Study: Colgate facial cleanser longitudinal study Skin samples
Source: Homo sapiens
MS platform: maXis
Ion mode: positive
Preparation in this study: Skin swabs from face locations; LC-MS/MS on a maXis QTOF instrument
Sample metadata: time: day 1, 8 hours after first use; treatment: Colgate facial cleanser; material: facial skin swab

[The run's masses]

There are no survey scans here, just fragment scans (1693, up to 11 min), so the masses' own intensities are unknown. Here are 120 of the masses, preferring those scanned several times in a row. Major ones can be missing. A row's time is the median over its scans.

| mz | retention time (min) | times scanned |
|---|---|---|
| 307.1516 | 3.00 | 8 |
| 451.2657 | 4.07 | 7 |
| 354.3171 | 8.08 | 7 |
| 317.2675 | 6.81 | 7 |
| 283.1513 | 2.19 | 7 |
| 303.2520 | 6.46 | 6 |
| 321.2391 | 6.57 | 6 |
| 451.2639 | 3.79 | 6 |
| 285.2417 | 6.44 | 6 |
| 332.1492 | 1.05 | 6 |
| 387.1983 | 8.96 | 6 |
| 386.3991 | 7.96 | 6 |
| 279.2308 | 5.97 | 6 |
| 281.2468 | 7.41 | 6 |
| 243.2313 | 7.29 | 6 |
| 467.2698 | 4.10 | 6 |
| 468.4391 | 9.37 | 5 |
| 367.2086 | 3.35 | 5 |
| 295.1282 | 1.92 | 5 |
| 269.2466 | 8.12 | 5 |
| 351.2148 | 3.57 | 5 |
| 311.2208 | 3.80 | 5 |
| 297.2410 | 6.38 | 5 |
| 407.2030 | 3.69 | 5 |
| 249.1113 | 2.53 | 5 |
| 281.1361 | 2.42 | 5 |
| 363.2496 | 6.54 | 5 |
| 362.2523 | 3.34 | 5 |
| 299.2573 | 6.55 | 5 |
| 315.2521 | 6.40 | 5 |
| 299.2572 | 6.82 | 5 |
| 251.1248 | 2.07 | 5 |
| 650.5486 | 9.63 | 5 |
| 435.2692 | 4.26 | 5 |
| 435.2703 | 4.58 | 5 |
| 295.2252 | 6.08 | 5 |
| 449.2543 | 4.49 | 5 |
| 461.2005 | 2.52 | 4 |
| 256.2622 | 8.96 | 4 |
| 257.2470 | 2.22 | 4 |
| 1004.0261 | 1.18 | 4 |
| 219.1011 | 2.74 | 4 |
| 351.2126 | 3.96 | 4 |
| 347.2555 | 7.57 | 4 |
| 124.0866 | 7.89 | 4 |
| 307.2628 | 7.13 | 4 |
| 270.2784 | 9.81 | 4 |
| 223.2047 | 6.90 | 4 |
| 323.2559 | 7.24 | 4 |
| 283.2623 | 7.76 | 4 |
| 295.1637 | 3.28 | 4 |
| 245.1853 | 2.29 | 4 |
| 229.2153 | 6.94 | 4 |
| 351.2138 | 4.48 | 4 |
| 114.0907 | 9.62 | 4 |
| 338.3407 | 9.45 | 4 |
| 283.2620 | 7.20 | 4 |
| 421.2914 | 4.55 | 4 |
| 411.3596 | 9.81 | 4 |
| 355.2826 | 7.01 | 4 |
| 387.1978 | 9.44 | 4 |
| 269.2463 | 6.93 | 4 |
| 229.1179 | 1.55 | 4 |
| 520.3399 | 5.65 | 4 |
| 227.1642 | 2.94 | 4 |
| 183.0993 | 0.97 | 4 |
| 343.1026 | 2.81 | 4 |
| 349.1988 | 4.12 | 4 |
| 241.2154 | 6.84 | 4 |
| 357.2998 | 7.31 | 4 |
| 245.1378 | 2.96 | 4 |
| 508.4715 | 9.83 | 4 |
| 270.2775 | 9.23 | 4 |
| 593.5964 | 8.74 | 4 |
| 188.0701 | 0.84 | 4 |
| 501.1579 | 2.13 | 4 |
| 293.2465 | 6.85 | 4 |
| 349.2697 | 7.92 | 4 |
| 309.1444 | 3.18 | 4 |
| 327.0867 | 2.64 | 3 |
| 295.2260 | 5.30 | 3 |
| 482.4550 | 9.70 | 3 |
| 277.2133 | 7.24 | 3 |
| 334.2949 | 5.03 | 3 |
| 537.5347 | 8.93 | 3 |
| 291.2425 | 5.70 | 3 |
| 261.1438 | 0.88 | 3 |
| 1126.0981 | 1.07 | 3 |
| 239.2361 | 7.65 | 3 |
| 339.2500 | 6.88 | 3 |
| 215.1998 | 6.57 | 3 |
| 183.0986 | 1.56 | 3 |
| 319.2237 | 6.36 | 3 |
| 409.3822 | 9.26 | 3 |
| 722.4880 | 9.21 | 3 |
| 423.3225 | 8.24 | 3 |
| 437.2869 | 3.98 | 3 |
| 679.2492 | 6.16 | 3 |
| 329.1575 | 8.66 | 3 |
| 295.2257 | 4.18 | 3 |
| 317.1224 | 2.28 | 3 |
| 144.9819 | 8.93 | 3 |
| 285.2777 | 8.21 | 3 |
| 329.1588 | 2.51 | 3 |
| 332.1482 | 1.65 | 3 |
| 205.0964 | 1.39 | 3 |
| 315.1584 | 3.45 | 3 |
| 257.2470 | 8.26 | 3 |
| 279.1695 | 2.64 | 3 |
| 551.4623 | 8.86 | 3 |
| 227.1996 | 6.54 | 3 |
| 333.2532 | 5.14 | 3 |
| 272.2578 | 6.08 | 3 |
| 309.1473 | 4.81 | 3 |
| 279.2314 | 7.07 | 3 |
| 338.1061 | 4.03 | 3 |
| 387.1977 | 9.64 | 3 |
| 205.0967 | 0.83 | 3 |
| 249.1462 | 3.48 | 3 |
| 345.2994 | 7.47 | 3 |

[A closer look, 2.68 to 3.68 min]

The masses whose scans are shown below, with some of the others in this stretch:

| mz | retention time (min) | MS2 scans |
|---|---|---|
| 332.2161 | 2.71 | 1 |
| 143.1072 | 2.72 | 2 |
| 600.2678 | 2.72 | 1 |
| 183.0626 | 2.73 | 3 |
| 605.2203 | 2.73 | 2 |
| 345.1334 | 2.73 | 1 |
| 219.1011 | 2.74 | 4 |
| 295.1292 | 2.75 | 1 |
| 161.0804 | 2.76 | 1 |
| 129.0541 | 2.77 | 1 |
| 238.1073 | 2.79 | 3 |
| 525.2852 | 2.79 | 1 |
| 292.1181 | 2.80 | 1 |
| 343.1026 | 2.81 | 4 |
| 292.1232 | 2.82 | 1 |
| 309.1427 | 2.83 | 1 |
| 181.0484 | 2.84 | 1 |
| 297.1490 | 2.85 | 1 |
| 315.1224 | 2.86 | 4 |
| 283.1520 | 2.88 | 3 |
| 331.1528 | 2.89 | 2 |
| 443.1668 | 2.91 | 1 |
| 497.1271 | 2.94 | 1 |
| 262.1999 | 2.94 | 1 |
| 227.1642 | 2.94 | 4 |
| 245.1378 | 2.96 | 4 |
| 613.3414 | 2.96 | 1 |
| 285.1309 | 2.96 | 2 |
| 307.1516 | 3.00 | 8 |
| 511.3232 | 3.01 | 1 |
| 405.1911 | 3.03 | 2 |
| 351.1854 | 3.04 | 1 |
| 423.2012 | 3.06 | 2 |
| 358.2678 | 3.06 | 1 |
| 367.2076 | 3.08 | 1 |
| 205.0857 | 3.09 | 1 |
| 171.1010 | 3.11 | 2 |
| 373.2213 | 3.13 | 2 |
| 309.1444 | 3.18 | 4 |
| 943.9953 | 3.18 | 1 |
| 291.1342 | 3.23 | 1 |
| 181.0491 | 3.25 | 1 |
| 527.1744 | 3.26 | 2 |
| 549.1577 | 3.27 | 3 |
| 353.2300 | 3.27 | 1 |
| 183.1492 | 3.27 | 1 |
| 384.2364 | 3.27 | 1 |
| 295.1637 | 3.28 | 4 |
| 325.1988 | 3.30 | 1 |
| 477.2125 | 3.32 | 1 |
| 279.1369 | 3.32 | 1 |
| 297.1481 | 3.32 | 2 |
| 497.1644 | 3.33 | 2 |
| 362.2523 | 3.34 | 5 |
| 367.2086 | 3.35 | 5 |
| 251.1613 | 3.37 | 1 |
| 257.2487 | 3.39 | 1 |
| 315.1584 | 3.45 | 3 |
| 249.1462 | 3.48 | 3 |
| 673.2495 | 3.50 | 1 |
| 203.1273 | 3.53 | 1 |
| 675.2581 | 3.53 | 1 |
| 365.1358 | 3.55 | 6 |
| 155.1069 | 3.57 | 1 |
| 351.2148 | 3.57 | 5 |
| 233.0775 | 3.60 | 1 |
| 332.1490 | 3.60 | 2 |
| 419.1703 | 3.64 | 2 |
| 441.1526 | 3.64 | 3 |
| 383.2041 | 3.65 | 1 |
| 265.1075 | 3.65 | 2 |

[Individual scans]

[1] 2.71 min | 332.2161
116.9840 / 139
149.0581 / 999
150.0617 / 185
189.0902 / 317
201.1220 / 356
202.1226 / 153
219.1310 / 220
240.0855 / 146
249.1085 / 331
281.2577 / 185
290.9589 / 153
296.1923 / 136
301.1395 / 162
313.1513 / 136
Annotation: Best ion formula, uncertain: C15H30N3O5+. A better scan would help confirm this.

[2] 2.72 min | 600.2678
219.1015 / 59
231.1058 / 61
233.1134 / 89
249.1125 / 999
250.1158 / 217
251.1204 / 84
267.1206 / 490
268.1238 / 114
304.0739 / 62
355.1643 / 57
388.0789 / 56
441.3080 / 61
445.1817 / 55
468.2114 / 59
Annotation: Tentatively Lyoniresinol 9'-glucoside, COc1cc(C2c3c(cc(OC)c(O)c3OC)CC(CO)C2COC2OC(CO)C(O)C(O)C2O)cc(OC)c1O or a related isomer (C28H38O13, [M+NH4]+). (p = 0.54). Likely class: Lignan glycosides.
Peak assignments:
  219.1015 = C13H15O3+
  249.1125 = C14H17O4+
  267.1206 = C14H19O5+

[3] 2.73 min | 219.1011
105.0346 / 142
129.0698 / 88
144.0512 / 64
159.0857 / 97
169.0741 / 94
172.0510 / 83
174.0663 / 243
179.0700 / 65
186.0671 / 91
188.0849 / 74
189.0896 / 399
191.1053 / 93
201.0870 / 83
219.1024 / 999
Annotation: Ion C13H15O3+, likely [M+H]+ of C13H14O3; structure open. (p = 0.72).
Peak assignments:
  105.0346 = C7H5O+
  129.0698 = C10H9+ (loss of C3H6O3)
  179.0700 = C10H11O3+ (loss of C3H4)
  189.0896 = C12H13O2+ (loss of CH2O)
  191.1053 = C12H15O2+ (loss of CO)
  219.1024 = C13H15O3+ precursor
Structure candidates for C13H16O4 [M+H-H2O]+, most likely first:
  CC(=O)c1ccc2c(c1)C(O)C(C(C)(C)O)O2: 0.12
  other: 0.88

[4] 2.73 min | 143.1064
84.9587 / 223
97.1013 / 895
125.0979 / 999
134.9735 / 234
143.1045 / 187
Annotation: Ion C8H15O2+, likely [M+H]+ of C8H14O2; structure open.

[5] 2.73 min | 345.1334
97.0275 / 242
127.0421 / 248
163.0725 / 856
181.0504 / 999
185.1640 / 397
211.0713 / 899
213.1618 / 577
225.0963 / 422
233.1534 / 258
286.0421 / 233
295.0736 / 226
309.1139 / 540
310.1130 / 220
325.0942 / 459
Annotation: Best ion formula, uncertain: C19H21O6+. A better scan would help confirm this. Some main peaks are unassigned, so the spectrum may be mixed.

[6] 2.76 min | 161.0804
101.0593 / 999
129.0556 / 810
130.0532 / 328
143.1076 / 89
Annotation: Ion C7H13O4+, likely [M+H]+ of C7H12O4; structure open. (p = 0.89).
Peak assignments:
  101.0593 = C5H9O2+ (loss of C2H4O2)
  129.0556 = C6H9O3+ (loss of CH4O)

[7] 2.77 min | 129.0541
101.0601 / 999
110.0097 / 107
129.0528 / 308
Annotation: Ion C6H9O3+, likely [M+H]+ of C6H8O3; structure open. (p = 0.77).
Peak assignments:
  101.0601 = C5H9O2+ (loss of CO)
Structure candidates for C6H8O3 [M+H]+, most likely first:
  Furaneol, CC1=C(O)C(=O)C(C)O1: 0.08
  3-ethenyl-1,4-dioxan-2-one, C=CC1OCCOC1=O: 0.05
  5-hydroxy-3,4-dimethyl-3H-furan-2-one, CC1=C(O)OC(=O)C1C: 0.05
  other: 0.82

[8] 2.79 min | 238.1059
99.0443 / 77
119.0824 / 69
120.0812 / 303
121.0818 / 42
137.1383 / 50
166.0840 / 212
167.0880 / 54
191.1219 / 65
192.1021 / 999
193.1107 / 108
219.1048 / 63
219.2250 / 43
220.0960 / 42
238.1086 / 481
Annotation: Ion C12H16NO4+, likely [M+H]+ of C12H15NO4; structure open. A better scan would help confirm this. (p = 0.92).
Peak assignments:
  99.0443 = C5H7O2+
  120.0812 = C8H10N+
  192.1021 = C11H14NO2+ (loss of CH2O2)
  220.0960 = C12H14NO3+ (loss of H2O)
  238.1086 = C12H16NO4+ precursor
Structure candidates for C12H15NO4 [M+H]+, most likely first:
  N-lactoyl-phenylalanine, CC(O)C(=O)NC(Cc1ccccc1)C(=O)O: 0.34
  3-hydroxypropionyl phenylalanine, O=C(CCO)NC(Cc1ccccc1)C(=O)O: 0.09
  2-[(2-methoxyacetyl)amino]-3-phenylpropanoic acid, COCC(=O)NC(Cc1ccccc1)C(=O)O: 0.04
  other: 0.53

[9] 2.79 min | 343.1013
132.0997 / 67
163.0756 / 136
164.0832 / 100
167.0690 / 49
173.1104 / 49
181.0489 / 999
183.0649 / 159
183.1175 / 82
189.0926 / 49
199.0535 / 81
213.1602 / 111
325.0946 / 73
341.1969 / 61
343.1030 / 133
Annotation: Best ion formula, uncertain: C15H19O9+. (p = 0.58).
Peak assignments:
  163.0756 = C10H11O2+
  167.0690 = C9H11O3+
  181.0489 = C9H9O4+
  183.0649 = C9H11O4+
  343.1030 = C15H19O9+ precursor

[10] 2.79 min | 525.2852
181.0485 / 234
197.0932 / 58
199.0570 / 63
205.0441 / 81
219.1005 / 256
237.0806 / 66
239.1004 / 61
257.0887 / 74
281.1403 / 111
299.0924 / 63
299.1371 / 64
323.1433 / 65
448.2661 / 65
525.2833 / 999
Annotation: The ion is C22H46NaO12+. Another ion of the same compound would help confirm this.

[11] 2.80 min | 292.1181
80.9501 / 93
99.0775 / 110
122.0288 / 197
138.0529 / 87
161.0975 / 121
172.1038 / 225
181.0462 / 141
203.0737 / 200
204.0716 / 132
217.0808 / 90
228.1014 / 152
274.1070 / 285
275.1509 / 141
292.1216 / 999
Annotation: Best ion formula, uncertain: C12H22NO5S+. A better scan would help confirm this.

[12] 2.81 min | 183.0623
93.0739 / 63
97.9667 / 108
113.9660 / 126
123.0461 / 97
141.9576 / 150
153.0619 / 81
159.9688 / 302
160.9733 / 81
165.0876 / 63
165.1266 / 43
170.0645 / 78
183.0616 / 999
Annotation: Elutes with scan 6, and the two masses fit one molecule, C7H12O4, as [M+H]+ there and [M+Na]+ here. That would make the ion C7H12NaO4+.

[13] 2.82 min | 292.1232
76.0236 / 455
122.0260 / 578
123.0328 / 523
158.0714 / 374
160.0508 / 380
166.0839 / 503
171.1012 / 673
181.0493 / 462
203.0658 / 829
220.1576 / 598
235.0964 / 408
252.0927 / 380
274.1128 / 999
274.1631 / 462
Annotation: Best ion formula, uncertain: C12H22NO5S+. A better scan would help confirm this.

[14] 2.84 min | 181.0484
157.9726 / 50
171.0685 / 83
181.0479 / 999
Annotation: Best ion formula, uncertain: C9H9O4+. A better scan would help confirm this.

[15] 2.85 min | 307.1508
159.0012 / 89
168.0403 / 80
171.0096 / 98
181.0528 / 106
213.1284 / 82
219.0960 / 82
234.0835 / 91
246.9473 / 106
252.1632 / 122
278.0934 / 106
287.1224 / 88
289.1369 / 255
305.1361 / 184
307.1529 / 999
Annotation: Best ion formula, uncertain: C15H24NaO5+.

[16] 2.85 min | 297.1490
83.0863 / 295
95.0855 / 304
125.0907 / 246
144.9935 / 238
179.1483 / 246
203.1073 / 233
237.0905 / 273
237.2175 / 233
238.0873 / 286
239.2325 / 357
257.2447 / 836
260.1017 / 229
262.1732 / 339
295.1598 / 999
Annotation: The ion is C19H21O3+. A better scan would help confirm this. Some main peaks are unassigned, so the spectrum may be mixed.

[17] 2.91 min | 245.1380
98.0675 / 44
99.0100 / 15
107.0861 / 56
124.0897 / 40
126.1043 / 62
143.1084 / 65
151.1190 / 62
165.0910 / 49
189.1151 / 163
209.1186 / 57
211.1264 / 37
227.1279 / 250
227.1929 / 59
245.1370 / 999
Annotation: Ion C12H21O5+, likely [M+H]+ of C12H20O5; structure open. A better scan would help confirm this. (p = 0.79).
Peak assignments:
  107.0861 = C8H11+
  165.0910 = C10H13O2+
  209.1186 = C12H17O3+ (loss of 2 H2O)
  227.1279 = C12H19O4+ (loss of H2O)
  245.1370 = C12H21O5+ precursor
Structure candidates for C12H20O5 [M+H]+, most likely first:
  6-Oxododecanedioic acid, O=C(O)CCCCCC(=O)CCCCC(=O)O: 0.10
  other: 0.90

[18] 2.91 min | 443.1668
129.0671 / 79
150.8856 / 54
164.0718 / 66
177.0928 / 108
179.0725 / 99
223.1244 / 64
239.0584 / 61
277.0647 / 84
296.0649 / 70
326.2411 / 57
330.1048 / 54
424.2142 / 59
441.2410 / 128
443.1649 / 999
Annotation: Best ion formula, uncertain: C22H28NaO8+. A better scan would help confirm this.

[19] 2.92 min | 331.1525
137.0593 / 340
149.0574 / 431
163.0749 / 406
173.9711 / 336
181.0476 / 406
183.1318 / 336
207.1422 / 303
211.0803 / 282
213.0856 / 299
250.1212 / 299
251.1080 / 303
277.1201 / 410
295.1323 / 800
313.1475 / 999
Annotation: Best ion formula, uncertain: C19H23O5+. Some main peaks are unassigned, so the spectrum may be mixed.

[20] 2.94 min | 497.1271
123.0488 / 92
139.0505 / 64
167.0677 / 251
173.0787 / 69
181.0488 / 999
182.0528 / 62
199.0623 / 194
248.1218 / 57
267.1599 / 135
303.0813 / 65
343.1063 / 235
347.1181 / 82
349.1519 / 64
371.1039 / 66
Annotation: Tentatively COc1cc(C(=O)OCC2OC(Oc3cc(C(=O)O)ccc3O)C(O)C(O)C2O)cc(OC)c1O or a related isomer (C22H24O13, [M+H]+). (p = 0.52). Likely class: Tannins. A better scan would help confirm this.
Peak assignments:
  181.0488 = C9H9O4+

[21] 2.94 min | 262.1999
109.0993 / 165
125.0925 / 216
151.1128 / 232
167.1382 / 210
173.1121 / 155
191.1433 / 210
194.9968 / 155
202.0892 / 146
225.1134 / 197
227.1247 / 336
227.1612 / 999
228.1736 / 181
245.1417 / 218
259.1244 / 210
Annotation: The ion is C13H28NO4+. A better scan would help confirm this. Some main peaks are unassigned, so the spectrum may be mixed.

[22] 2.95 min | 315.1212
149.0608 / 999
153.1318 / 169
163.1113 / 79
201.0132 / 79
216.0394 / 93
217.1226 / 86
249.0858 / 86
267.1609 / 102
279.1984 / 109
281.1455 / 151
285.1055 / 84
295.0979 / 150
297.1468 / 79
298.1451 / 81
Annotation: Best ion formula, uncertain: C18H19O5+. A better scan would help confirm this. (p = 0.72).
Peak assignments:
  149.0608 = C9H9O2+
  163.1113 = C11H15O+
  217.1226 = C14H17O2+ (loss of C4H2O3)

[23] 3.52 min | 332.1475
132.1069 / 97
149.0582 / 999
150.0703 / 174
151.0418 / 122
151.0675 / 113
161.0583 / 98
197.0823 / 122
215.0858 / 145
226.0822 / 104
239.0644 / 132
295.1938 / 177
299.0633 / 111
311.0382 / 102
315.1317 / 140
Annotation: The ion is C18H22NO5+. A better scan would help confirm this. (p = 0.94).
Peak assignments:
  149.0582 = C9H9O2+
  161.0583 = C10H9O2+
  215.0858 = C17H11+

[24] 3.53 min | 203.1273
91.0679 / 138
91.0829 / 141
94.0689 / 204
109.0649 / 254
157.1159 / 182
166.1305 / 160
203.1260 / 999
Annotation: Best ion formula, uncertain: C10H19O4+. A better scan would help confirm this.

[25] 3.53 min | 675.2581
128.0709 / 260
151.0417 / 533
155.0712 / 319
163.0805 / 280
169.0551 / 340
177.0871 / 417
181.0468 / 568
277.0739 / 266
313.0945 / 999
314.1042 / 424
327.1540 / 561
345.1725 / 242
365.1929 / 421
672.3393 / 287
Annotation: Best ion formula, uncertain: C34H43O14+. A better scan would help confirm this.

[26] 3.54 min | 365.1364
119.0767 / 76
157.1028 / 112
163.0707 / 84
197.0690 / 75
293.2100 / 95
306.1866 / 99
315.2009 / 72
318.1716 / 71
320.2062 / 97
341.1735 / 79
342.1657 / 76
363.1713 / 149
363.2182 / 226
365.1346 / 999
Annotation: Best ion formula, uncertain: C20H22NaO5+. Another ion of the same compound would help confirm this.

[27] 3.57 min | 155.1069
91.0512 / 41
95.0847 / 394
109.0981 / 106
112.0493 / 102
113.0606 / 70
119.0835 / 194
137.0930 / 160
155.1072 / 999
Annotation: The ion is C9H15O2+. A better scan would help confirm this.

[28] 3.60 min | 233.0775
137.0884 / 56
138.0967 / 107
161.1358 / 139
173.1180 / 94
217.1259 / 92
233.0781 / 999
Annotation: Best ion formula, uncertain: C11H14NaO4+. A better scan would help confirm this.

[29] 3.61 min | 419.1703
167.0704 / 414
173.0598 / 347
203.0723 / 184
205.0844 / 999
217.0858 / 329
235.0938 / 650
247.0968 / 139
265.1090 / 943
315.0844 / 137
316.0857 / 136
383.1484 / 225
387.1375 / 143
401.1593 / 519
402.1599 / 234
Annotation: Tentatively syringaresinol, COc1cc(C2OCC3C(c4cc(OC)c(O)c(OC)c4)OCC23)cc(OC)c1O (C22H26O8, [M+H]+). (p = 0.64). Likely class: Furanoid lignans.
Peak assignments:
  167.0704 = C9H11O3+
  173.0598 = C11H9O2+
  205.0844 = C12H13O3+
  217.0858 = C13H13O3+
  247.0968 = C14H15O4+
  315.0844 = C17H15O6+
  383.1484 = C22H23O6+ (loss of 2 H2O)
  401.1593 = C22H25O7+ (loss of H2O)
Structure candidates for C22H26O8 [M+H]+, most likely first:
  syringaresinol, COc1cc(C2OCC3C(c4cc(OC)c(O)c(OC)c4)OCC23)cc(OC)c1O: 0.64
  COc1cc(O)cc(OC)c1C1OCC2C(c3c(OC)cc(O)cc3OC)OCC12: 0.04
  other: 0.32

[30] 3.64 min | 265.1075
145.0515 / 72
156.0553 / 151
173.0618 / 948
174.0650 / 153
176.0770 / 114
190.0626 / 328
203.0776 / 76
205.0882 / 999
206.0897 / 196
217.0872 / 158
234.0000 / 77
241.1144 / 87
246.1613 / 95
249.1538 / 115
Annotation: The ion is C14H17O5+. A better scan would help confirm this. Some main peaks are unassigned, so the spectrum may be mixed.

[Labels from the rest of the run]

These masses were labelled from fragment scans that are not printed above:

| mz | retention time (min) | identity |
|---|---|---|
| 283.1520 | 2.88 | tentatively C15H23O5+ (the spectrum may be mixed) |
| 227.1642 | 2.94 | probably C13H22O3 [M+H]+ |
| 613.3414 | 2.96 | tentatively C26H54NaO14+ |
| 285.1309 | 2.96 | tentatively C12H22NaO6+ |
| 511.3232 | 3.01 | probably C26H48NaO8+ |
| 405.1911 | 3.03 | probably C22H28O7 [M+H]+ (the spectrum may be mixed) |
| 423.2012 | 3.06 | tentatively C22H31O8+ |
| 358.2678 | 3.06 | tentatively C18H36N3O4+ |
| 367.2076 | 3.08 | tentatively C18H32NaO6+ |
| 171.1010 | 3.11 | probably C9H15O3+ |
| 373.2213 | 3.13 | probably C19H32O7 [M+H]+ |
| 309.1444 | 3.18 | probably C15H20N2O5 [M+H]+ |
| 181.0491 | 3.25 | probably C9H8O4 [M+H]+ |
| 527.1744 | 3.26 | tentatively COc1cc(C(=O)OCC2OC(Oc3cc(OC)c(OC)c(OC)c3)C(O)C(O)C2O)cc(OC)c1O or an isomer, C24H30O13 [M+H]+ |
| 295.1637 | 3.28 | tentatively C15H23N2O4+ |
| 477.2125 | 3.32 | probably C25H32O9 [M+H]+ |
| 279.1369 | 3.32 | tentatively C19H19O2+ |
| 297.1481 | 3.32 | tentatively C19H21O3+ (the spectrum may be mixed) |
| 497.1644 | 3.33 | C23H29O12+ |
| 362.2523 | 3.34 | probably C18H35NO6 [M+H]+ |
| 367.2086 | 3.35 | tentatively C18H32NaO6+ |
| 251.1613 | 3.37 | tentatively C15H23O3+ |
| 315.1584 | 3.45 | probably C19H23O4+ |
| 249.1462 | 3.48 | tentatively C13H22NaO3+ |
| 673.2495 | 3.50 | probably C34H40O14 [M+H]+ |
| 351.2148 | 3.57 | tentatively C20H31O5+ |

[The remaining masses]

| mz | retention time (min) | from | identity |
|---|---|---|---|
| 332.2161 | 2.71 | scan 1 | tentatively C15H30N3O5+ |
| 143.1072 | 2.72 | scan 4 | probably C8H14O2 [M+H]+ |
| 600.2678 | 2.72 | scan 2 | tentatively Lyoniresinol 9'-glucoside or an isomer, C28H38O13 [M+NH4]+ |
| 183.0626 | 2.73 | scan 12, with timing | probably [M+Na]+ of the molecule that gives 161.0804 (C7H12O4) |
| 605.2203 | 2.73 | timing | probably [M+Na]+ of the molecule that gives 600.2678 (tentatively Lyoniresinol 9'-glucoside or an isomer) |
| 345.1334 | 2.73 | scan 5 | tentatively C19H21O6+ (the spectrum may be mixed) |
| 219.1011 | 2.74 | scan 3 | probably C13H14O3 [M+H]+ |
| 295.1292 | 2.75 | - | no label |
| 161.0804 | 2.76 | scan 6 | probably C7H12O4 [M+H]+ |
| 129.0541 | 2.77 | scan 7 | probably C6H8O3 [M+H]+ |
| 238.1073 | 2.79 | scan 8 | probably C12H15NO4 [M+H]+ |
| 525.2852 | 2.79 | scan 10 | probably C22H46NaO12+ |
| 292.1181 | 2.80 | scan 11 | tentatively C12H22NO5S+ |
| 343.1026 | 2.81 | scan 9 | tentatively C15H19O9+ |
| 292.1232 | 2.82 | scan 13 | tentatively C12H22NO5S+ |
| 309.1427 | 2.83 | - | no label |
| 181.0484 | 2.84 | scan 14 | tentatively C9H9O4+ |
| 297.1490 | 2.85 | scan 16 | probably C19H21O3+ (the spectrum may be mixed) |
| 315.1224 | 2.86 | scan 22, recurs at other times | tentatively C18H19O5+ (perhaps background, or a peak's tail) |
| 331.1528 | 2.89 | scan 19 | tentatively C19H23O5+ (the spectrum may be mixed) |
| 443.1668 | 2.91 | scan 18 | tentatively C22H28NaO8+ |
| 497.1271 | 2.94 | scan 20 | tentatively COc1cc(C(=O)OCC2OC(Oc3cc(C(=O)O)ccc3O)C(O)C(O)C2O)cc(OC)c1O or an isomer, C22H24O13 [M+H]+ |
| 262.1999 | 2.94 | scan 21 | probably C13H28NO4+ (the spectrum may be mixed) |
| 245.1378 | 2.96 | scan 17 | probably C12H20O5 [M+H]+ |
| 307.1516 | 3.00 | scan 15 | tentatively C15H24NaO5+ |
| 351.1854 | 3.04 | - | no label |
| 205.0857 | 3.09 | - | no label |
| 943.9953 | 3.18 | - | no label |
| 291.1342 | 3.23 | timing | probably [M+H-H2O]+ of the molecule that gives 309.1444 (C15H20N2O5) |
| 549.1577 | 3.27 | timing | probably [M+Na]+ of the molecule that gives 527.1744 (C24H30O13) |
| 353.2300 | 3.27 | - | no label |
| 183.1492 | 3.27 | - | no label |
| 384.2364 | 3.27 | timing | probably [M+Na]+ of the molecule that gives 362.2523 (C18H35NO6) |
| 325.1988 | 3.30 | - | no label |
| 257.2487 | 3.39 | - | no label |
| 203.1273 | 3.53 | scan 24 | tentatively C10H19O4+ |
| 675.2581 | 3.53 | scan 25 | tentatively C34H43O14+ |
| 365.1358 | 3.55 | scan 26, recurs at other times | tentatively C20H22NaO5+ (perhaps background, or a peak's tail) |
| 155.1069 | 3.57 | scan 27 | probably C9H15O2+ |
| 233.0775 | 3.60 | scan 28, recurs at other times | tentatively C11H14NaO4+ (perhaps background, or a peak's tail) |
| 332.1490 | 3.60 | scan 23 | probably C18H22NO5+ |
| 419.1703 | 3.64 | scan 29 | tentatively syringaresinol, C22H26O8 [M+H]+ |
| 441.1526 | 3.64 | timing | probably [M+Na]+ of the molecule that gives 419.1703 (tentatively syringaresinol) |
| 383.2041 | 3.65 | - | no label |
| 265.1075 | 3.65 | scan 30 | probably C14H17O5+ (the spectrum may be mixed) |

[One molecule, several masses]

- At 2.72 min, 2 masses probably come from one molecule, tentatively Lyoniresinol 9'-glucoside or an isomer (C28H38O13): 600.2678 [M+NH4]+ and 605.2203 [M+Na]+.
- At 2.76 min, 2 masses probably come from one molecule, C7H12O4: 161.0804 [M+H]+ and 183.0626 [M+Na]+.
- At 3.18 min, 2 masses probably come from one molecule, C15H20N2O5: 309.1444 [M+H]+ and 291.1342 [M+H-H2O]+.
- At 3.26 min, 2 masses probably come from one molecule, tentatively COc1cc(C(=O)OCC2OC(Oc3cc(OC)c(OC)c(OC)c3)C(O)C(O)C2O)cc(OC)c1O or an isomer (C24H30O13): 527.1744 [M+H]+ and 549.1577 [M+Na]+.
- At 3.34 min, 2 masses probably come from one molecule, C18H35NO6: 362.2523 [M+H]+ and 384.2364 [M+Na]+.
- At 3.64 min, 2 masses probably come from one molecule, tentatively syringaresinol (C22H26O8): 419.1703 [M+H]+ and 441.1526 [M+Na]+.